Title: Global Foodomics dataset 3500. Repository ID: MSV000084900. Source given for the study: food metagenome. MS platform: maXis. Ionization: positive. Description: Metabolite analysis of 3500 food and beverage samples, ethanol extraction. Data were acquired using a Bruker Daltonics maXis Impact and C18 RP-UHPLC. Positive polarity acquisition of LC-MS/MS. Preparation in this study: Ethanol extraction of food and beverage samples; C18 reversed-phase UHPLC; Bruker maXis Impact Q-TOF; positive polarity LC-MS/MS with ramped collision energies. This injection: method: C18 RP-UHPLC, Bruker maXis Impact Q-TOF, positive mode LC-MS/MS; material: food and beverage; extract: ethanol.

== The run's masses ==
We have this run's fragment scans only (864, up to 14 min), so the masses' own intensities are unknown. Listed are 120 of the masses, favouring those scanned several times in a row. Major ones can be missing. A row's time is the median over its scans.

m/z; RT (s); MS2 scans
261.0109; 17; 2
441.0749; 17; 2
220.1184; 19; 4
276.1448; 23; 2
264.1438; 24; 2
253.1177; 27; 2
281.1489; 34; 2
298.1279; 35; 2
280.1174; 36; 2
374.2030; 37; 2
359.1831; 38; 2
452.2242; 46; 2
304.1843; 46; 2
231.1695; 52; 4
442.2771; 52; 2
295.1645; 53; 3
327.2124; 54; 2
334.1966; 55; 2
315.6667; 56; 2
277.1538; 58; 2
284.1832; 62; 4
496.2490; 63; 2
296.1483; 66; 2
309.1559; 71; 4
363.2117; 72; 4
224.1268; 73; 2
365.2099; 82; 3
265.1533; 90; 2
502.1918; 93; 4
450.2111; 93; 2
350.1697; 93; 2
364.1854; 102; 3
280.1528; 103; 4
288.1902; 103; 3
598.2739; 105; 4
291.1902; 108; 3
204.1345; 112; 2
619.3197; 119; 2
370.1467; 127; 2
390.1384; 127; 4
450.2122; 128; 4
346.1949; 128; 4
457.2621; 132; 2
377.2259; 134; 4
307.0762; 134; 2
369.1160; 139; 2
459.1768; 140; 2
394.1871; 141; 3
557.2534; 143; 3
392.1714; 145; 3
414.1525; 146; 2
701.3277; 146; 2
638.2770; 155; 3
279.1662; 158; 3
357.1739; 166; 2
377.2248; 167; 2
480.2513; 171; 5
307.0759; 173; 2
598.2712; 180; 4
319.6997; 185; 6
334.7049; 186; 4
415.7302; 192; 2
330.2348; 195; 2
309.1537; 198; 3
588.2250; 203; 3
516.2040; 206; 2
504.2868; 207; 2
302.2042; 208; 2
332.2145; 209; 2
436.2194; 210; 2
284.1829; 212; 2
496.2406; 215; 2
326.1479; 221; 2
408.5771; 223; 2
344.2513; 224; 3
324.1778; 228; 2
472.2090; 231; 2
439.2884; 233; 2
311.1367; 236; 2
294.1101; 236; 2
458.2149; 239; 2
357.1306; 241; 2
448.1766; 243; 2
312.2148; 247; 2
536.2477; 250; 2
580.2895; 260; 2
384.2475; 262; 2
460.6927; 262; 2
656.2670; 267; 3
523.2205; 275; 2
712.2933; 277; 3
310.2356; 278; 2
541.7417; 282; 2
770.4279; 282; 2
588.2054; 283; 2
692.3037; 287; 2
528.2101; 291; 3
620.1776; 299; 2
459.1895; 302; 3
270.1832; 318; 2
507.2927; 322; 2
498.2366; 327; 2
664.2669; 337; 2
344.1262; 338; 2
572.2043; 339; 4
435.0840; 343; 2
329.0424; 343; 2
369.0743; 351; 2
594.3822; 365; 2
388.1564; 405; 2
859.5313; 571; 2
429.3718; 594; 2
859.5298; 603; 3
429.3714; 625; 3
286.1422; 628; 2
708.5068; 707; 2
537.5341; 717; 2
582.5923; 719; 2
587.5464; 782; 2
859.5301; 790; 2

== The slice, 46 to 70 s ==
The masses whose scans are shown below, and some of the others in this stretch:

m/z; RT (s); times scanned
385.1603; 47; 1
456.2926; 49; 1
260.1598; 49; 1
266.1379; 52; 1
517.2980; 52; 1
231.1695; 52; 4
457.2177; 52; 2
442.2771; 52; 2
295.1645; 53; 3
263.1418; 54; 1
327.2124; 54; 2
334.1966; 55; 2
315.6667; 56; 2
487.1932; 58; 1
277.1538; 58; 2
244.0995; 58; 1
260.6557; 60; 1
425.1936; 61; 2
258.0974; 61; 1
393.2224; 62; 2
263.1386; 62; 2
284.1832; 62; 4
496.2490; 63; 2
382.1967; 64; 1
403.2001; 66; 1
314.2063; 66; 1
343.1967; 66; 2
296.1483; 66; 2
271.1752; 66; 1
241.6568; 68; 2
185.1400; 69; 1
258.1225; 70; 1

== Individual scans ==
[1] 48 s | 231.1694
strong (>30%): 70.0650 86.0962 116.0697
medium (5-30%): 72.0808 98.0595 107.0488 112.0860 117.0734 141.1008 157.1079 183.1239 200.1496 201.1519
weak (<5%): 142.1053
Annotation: Ion C11H23N2O3+, likely [M+H]+ of C11H22N2O3; structure open. Class: Carboxylic acids and derivatives.
Peak formulas, by exact mass: 70.0650 = C4H8N+; 72.0808 = C4H10N+; 86.0962 = C5H12N+; 98.0595 = C5H8NO+; 107.0488 = C7H7O+; 116.0697 = C5H10NO2+; 141.1008 = C7H13N2O+ (loss of C4H10O2)

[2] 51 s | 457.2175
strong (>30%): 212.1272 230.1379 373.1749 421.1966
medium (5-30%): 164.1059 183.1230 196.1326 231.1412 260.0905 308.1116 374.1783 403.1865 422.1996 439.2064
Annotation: Ion C21H33N2O9+, likely [M+H]+ of C21H32N2O9; structure open. Class: Carboxylic acids and derivatives.
Peak formulas, by exact mass: 164.1059 = C10H14NO+; 196.1326 = C11H18NO2+; 212.1272 = C11H18NO3+; 230.1379 = C11H20NO4+; 308.1116 = C15H18NO6+; 373.1749 = C20H25N2O5+; 403.1865 = C21H27N2O6+ (loss of 3 H2O); 421.1966 = C21H29N2O7+ (loss of 2 H2O); 439.2064 = C21H31N2O8+ (loss of H2O)

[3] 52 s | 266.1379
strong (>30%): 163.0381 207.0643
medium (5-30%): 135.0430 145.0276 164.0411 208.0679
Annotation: [M]+, C14H20NO4, C[N+](C)(C)CCOC(=O)C=Cc1ccc(O)c(O)c1, Caffeoylcholine [level 2].
Peak formulas, by exact mass: 135.0430 = C8H7O2+; 145.0276 = C9H5O2+; 163.0381 = C9H7O3+ caffeoyl acylium; 207.0643 = C11H11O4+ (loss of C3H9N)

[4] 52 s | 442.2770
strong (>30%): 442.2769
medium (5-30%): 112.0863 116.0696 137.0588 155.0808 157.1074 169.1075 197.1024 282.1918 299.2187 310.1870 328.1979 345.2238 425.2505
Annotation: Ion C19H36N7O5+, likely [M+H]+ of C19H35N7O5; structure open. Class: Polypeptides.
Chance of each structure for C19H35N7O5 [M+H]+: CCC(C)C(NC(=O)CNC(=O)C(N)CCCNC(=N)N)C(=O)N1CCCC1C(=O)O (in silico), p=0.06; CC(C)CC(NC(=O)CNC(=O)C(N)CCCNC(=N)N)C(=O)N1CCCC1C(=O)O (in silico), p=0.04; other, p=0.90
Peak formulas, by exact mass: 112.0863 = C5H10N3+; 116.0696 = C5H10NO2+; 137.0588 = C8H9O2+; 155.0808 = C7H11N2O2+; 157.1074 = C6H13N4O+; 169.1075 = C7H13N4O+; 197.1024 = C8H13N4O2+; 345.2238 = C14H29N6O4+ (loss of C5H7NO); 425.2505 = C19H33N6O5+ (loss of NH3); 442.2769 = C19H36N7O5+ precursor

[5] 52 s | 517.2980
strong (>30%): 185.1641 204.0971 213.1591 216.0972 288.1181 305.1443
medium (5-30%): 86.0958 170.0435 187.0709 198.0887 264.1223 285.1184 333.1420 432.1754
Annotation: Ion C22H41N6O8+, likely [M+H]+ of C22H40N6O8; structure open.
Peak formulas, by exact mass: 86.0958 = C5H12N+; 170.0435 = C7H8NO4+; 185.1641 = C10H21N2O+; 204.0971 = C7H14N3O4+; 213.1591 = C11H21N2O2+; 216.0972 = C8H14N3O4+; 285.1184 = C11H17N4O5+; 288.1181 = C11H18N3O6+; 305.1443 = C11H21N4O6+

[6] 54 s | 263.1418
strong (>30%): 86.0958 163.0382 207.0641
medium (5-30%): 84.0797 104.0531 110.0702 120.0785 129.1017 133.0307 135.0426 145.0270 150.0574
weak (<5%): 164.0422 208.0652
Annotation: Tentative composition C11H23N2O3S+. This scan alone may not settle the call. Much of the strong signal is not assigned to this ion.

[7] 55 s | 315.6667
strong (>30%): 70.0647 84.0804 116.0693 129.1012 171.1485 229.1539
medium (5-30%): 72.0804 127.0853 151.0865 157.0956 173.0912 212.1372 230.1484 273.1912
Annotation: Small ions: 84.0804 C5H10N+, 72.0804 C4H10N+, 70.0647 C4H8N+. Often a marker: 84.0804 (lysine or pipecolate immonium), 70.0647 (proline immonium); isomers are possible.

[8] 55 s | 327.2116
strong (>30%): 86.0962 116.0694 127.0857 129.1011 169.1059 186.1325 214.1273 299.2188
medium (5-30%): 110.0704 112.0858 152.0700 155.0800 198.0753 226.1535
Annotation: Small ions: 116.0694 C5H10NO2+, 86.0962 C5H12N+. Often a marker: 86.0962 (leucine or isoleucine immonium); isomers are possible.

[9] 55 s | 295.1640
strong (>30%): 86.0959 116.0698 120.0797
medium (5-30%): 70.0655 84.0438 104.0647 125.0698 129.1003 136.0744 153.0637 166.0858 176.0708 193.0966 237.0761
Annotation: Ion C15H23N2O4+, likely [M+H]+ of C15H22N2O4; structure open.
Peak formulas, by exact mass: 70.0655 = C4H8N+; 84.0438 = C4H6NO+; 86.0959 = C5H12N+; 116.0698 = C5H10NO2+; 120.0797 = C8H10N+; 125.0698 = C6H9N2O+; 129.1003 = C6H13N2O+; 136.0744 = C8H10NO+; 153.0637 = C7H9N2O2+; 166.0858 = C9H12NO2+; 193.0966 = C10H13N2O2+

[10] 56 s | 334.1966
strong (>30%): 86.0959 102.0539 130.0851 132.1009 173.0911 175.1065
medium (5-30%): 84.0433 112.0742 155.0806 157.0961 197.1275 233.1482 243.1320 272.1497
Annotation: Tentative composition C14H28N3O6+. Another ion of the same compound would help confirm this.
Peak formulas, by exact mass: 84.0433 = C4H6NO+; 86.0959 = C5H12N+; 102.0539 = C4H8NO2+; 112.0742 = C6H10NO+; 130.0851 = C6H12NO2+; 132.1009 = C6H14NO2+; 155.0806 = C7H11N2O2+; 157.0961 = C7H13N2O2+; 173.0911 = C7H13N2O3+; 175.1065 = C7H15N2O3+; 197.1275 = C10H17N2O2+; 233.1482 = C10H21N2O4+; 243.1320 = C11H19N2O4+ (loss of C3H9NO2)

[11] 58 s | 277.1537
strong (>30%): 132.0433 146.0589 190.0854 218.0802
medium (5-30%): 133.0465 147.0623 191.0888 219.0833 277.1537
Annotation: Tentative composition C15H21N2O3+.
Chance of each structure for C15H21N2O3 [M]+: C[N+](C)(C)CCOC(=O)CC1C(=O)Nc2ccccc21 (in silico), p=0.13; other, p=0.87
Peak formulas, by exact mass: 132.0433 = C8H6NO+; 146.0589 = C9H8NO+; 190.0854 = C11H12NO2+ (loss of C4H9NO); 218.0802 = C12H12NO3+ (loss of C3H9N); 277.1537 = C15H21N2O3+ precursor

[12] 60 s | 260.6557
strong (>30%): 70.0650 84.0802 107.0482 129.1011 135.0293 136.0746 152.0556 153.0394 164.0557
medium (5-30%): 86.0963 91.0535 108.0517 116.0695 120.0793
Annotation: No annotation.

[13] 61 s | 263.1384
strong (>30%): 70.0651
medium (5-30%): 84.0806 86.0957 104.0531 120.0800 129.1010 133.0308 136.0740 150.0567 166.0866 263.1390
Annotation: Likely Prolylyphenylalanine, O=C(O)C(Cc1ccccc1)NC(=O)C1CCCN1 or a close isomer (C14H18N2O3, [M+H]+).
Peak formulas, by exact mass: 70.0651 = C4H8N+; 84.0806 = C5H10N+; 86.0957 = C5H12N+; 120.0800 = C8H10N+; 129.1010 = C6H13N2O+; 136.0740 = C8H10NO+; 263.1390 = C14H19N2O3+ precursor

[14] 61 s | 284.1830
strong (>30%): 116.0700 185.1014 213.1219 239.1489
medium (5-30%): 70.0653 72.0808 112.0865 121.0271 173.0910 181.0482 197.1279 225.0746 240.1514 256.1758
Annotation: Small ions: 116.0700 C5H10NO2+, 72.0808 C4H10N+, 70.0653 C4H8N+. Often a marker: 70.0653 (proline immonium); isomers are possible.

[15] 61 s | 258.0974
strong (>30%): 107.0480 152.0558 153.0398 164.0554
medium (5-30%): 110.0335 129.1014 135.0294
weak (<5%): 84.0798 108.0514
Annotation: [M+H]+ of C12H11N5O2; a weak lead is 2-[(4-hydroxyphenyl)methylamino]-1,7-dihydropurin-6-one, O=c1[nH]c(NCc2ccc(O)cc2)nc2nc[nH]c12 or something close to it.
Chance of each structure for C12H11N5O2 [M+H]+: 2-[(4-hydroxyphenyl)methylamino]-1,7-dihydropurin-6-one, O=c1[nH]c(NCc2ccc(O)cc2)nc2nc[nH]c12, p=0.30; other, p=0.70
Peak formulas, by exact mass: 107.0480 = C7H7O+; 110.0335 = C4H4N3O+; 135.0294 = C5H3N4O+; 152.0558 = C5H6N5O+; 153.0398 = C5H5N4O2+; 164.0554 = C6H6N5O+ (loss of C6H6O)

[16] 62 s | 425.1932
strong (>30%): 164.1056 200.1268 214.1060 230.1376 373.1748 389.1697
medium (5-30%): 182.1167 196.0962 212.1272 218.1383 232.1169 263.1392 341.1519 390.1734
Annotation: Tentative composition C20H29N2O8+.
Chance of each structure for C20H28N2O8 [M+H]+: O=C(O)C(Cc1ccccc1)NC(=O)C1CCCN1CC1(O)OC(CO)C(O)C1O (in silico), p=0.09; O=C(O)C(Cc1ccccc1)NC(=O)C1CCCN1CC(=O)C(O)C(O)C(O)CO (in silico), p=0.04; other, p=0.87
Peak formulas, by exact mass: 164.1056 = C10H14NO+; 182.1167 = C10H16NO2+; 196.0962 = C10H14NO3+; 200.1268 = C10H18NO3+; 212.1272 = C11H18NO3+; 214.1060 = C10H16NO4+; 218.1383 = C10H20NO4+; 230.1376 = C11H20NO4+; 232.1169 = C10H18NO5+; 389.1697 = C20H25N2O6+ (loss of 2 H2O)

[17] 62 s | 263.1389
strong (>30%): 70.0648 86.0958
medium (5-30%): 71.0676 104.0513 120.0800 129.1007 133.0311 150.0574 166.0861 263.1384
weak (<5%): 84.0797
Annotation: Ion C14H19N2O3+, likely [M+H]+ of C14H18N2O3; structure open.
Peak formulas, by exact mass: 70.0648 = C4H8N+; 84.0797 = C5H10N+; 86.0958 = C5H12N+; 120.0800 = C8H10N+; 129.1007 = C6H13N2O+; 166.0861 = C9H12NO2+ (loss of C5H7NO); 263.1384 = C14H19N2O3+ precursor

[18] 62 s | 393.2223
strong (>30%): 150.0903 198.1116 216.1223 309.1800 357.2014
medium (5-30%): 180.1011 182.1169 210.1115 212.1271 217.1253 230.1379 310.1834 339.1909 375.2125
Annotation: Ion C17H33N2O8+, likely [M+H]+ of C17H32N2O8; structure open. Class: Carboxylic acids and derivatives.
Peak formulas, by exact mass: 150.0903 = C9H12NO+; 180.1011 = C10H14NO2+; 182.1169 = C10H16NO2+; 198.1116 = C10H16NO3+; 210.1115 = C11H16NO3+; 212.1271 = C11H18NO3+; 216.1223 = C10H18NO4+; 230.1379 = C11H20NO4+; 309.1800 = C16H25N2O4+; 339.1909 = C17H27N2O5+ (loss of 3 H2O); 357.2014 = C17H29N2O6+ (loss of 2 H2O); 375.2125 = C17H31N2O7+ (loss of H2O)

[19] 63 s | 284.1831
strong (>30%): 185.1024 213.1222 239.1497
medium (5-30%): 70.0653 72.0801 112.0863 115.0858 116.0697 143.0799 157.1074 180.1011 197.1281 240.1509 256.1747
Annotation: Small ions: 116.0697 C5H10NO2+, 72.0801 C4H10N+, 70.0653 C4H8N+. Often a marker: 70.0653 (proline immonium); isomers are possible.

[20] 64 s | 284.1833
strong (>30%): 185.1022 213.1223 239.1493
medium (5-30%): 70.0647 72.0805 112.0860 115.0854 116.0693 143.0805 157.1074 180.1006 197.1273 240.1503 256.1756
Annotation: Small ions: 116.0693 C5H10NO2+, 72.0805 C4H10N+, 70.0647 C4H8N+. Often a marker: 70.0647 (proline immonium); isomers are possible.

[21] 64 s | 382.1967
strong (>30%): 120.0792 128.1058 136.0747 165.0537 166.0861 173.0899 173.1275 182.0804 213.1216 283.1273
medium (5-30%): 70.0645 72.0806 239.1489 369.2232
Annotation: Tentative composition C18H28N3O6+.
Chance of each structure for C18H27N3O6 [M+H]+: Thr-Val-Tyr, CC(C)C(NC(=O)C(N)C(C)O)C(=O)NC(Cc1ccc(O)cc1)C(=O)O, p=0.19; Ser-Leu-Tyr, CC(C)CC(NC(=O)C(N)CO)C(=O)NC(Cc1ccc(O)cc1)C(=O)O, p=0.10; Val-Thr-Tyr, CC(C)C(N)C(=O)NC(C(=O)NC(Cc1ccc(O)cc1)C(=O)O)C(C)O, p=0.07; Ser-Ile-Tyr, CCC(C)C(NC(=O)C(N)CO)C(=O)NC(Cc1ccc(O)cc1)C(=O)O, p=0.06; other, p=0.58
Peak formulas, by exact mass: 70.0645 = C4H8N+; 72.0806 = C4H10N+; 120.0792 = C8H10N+; 128.1058 = C7H14NO+; 136.0747 = C8H10NO+; 165.0537 = C9H9O3+; 166.0861 = C9H12NO2+; 173.0899 = C7H13N2O3+; 173.1275 = C8H17N2O2+; 182.0804 = C9H12NO3+; 213.1216 = C10H17N2O3+; 239.1489 = C10H23O6+; 283.1273 = C13H19N2O5+ (loss of C5H9NO)

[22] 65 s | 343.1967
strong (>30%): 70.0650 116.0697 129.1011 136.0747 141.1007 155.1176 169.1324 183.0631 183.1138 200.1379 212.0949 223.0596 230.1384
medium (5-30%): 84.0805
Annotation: Small ions: 155.1176 C8H15N2O+, 116.0697 C5H10NO2+, 84.0805 C5H10N+, 70.0650 C4H8N+. Often a marker: 84.0805 (lysine or pipecolate immonium), 70.0650 (proline immonium); isomers are possible.

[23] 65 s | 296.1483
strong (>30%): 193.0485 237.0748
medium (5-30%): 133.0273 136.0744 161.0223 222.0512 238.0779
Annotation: Tentatively COc1cc(C=CC(=O)OCC[N+](C)(C)C)cc(O)c1O (C15H22NO5, [M]+). Class: Cinnamic acids and derivatives.
Chance of each structure for C15H22NO5 [M]+: COc1cc(C=CC(=O)OCC[N+](C)(C)C)cc(O)c1O, p=0.68; other, p=0.32
Peak formulas, by exact mass: 133.0273 = C8H5O2+; 136.0744 = C8H10NO+; 161.0223 = C9H5O3+; 193.0485 = C10H9O4+; 237.0748 = C12H13O5+ (loss of C3H9N)

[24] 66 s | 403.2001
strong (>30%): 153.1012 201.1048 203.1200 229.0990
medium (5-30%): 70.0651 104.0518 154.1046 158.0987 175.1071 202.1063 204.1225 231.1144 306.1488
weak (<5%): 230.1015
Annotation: Tentative composition C17H31N4O5S+.
Chance of each structure for C17H30N4O5S [M+H]+: CSCCC(NC(=O)C1CCCN1)C(=O)NC(C(=O)NCC(=O)O)C(C)C (in silico), p=0.05; CCOC(=O)C(CCC(N)=O)NC(=O)C(CCSC)NC(=O)C1CCCN1 (in silico), p=0.04; CSCCC(NC(=O)C1CCCN1)C(=O)NCC(=O)NC(C(=O)O)C(C)C (in silico), p=0.03; other, p=0.88
Peak formulas, by exact mass: 70.0651 = C4H8N+; 104.0518 = C4H10NS+; 153.1012 = C8H13N2O+; 158.0987 = C8H16NS+; 175.1071 = C7H15N2O3+; 201.1048 = C9H17N2OS+; 203.1200 = C9H19N2OS+; 229.0990 = C10H17N2O2S+; 231.1144 = C10H19N2O2S+

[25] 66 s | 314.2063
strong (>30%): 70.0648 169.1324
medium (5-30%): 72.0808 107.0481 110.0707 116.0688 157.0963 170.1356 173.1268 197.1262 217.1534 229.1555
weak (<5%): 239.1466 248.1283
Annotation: [M+H]+ of C15H27N3O4; a weak lead is Pro-Val-Val, CC(C)C(NC(=O)C(NC(=O)C1CCCN1)C(C)C)C(=O)O or something close to it.
Peak formulas, by exact mass: 70.0648 = C4H8N+; 72.0808 = C4H10N+; 107.0481 = C7H7O+; 110.0707 = C5H8N3+; 116.0688 = C5H10NO2+; 157.0963 = C7H13N2O2+; 169.1324 = C9H17N2O+; 173.1268 = C8H17N2O2+; 197.1262 = C10H17N2O2+; 217.1534 = C10H21N2O3+ (loss of C5H7NO)

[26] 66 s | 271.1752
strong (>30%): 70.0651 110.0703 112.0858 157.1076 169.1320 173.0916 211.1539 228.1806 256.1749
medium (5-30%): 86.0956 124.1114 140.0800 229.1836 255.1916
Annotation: Mass differences fit C2H4O2 to 211.1539. Small ions: 124.1114 C8H14N+, 86.0956 C5H12N+, 70.0651 C4H8N+. Often a marker: 86.0956 (leucine or isoleucine immonium), 70.0651 (proline immonium); isomers are possible.

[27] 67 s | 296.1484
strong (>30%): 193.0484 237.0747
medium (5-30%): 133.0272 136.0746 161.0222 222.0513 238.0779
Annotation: Tentatively COc1cc(C=CC(=O)OCC[N+](C)(C)C)cc(O)c1O (C15H22NO5, [M]+). Class: Cinnamic acids and derivatives.
Chance of each structure for C15H22NO5 [M]+: COc1cc(C=CC(=O)OCC[N+](C)(C)C)cc(O)c1O, p=0.68; other, p=0.32
Peak formulas, by exact mass: 133.0272 = C8H5O2+; 136.0746 = C8H10NO+; 161.0222 = C9H5O3+; 193.0484 = C10H9O4+; 237.0747 = C12H13O5+ (loss of C3H9N)

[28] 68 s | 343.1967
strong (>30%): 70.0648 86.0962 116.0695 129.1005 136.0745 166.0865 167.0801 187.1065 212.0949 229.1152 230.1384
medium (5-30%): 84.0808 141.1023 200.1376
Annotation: Small ions: 141.1023 C7H13N2O+, 116.0695 C5H10NO2+, 86.0962 C5H12N+, 84.0808 C5H10N+, 70.0648 C4H8N+. Often a marker: 86.0962 (leucine or isoleucine immonium), 84.0808 (lysine or pipecolate immonium), 70.0648 (proline immonium); isomers are possible. Ranked ion formulas (unconfirmed): C15H27N4O5+ 0.12.

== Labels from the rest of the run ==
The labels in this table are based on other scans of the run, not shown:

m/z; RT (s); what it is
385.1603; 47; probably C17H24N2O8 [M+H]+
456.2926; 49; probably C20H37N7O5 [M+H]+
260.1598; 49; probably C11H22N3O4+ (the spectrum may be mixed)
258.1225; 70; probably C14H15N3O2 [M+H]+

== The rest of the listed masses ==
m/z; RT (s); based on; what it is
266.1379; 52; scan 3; putatively Caffeoylcholine, C14H20NO4 [M]+
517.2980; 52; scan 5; probably C22H40N6O8 [M+H]+
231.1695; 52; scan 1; probably C11H22N2O3 [M+H]+
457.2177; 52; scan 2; probably C21H32N2O9 [M+H]+
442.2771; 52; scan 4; probably C19H35N7O5 [M+H]+
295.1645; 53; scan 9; probably C15H22N2O4 [M+H]+
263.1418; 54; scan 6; tentatively C11H23N2O3S+ (the spectrum may be mixed)
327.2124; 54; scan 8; unassigned
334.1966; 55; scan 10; tentatively C14H28N3O6+
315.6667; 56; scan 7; unassigned
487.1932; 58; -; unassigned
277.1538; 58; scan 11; tentatively C15H21N2O3+
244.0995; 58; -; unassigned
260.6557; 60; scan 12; unassigned
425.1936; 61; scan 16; tentatively C20H29N2O8+
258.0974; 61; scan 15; tentatively 2-[(4-hydroxyphenyl)methylamino]-1,7-dihydropurin-6-one or an isomer, C12H11N5O2 [M+H]+
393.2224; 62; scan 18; probably C17H32N2O8 [M+H]+
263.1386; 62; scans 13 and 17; likely Prolylyphenylalanine or an isomer, C14H18N2O3 [M+H]+
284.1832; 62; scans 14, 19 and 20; unassigned
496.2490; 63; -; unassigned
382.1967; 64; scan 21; tentatively C18H28N3O6+
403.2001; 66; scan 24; tentatively C17H31N4O5S+
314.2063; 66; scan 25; tentatively Pro-Val-Val or an isomer, C15H27N3O4 [M+H]+
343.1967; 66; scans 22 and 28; unassigned
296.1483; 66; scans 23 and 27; tentatively COc1cc(C=CC(=O)OCC[N+](C)(C)C)cc(O)c1O, C15H22NO5 [M]+
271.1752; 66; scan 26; unassigned
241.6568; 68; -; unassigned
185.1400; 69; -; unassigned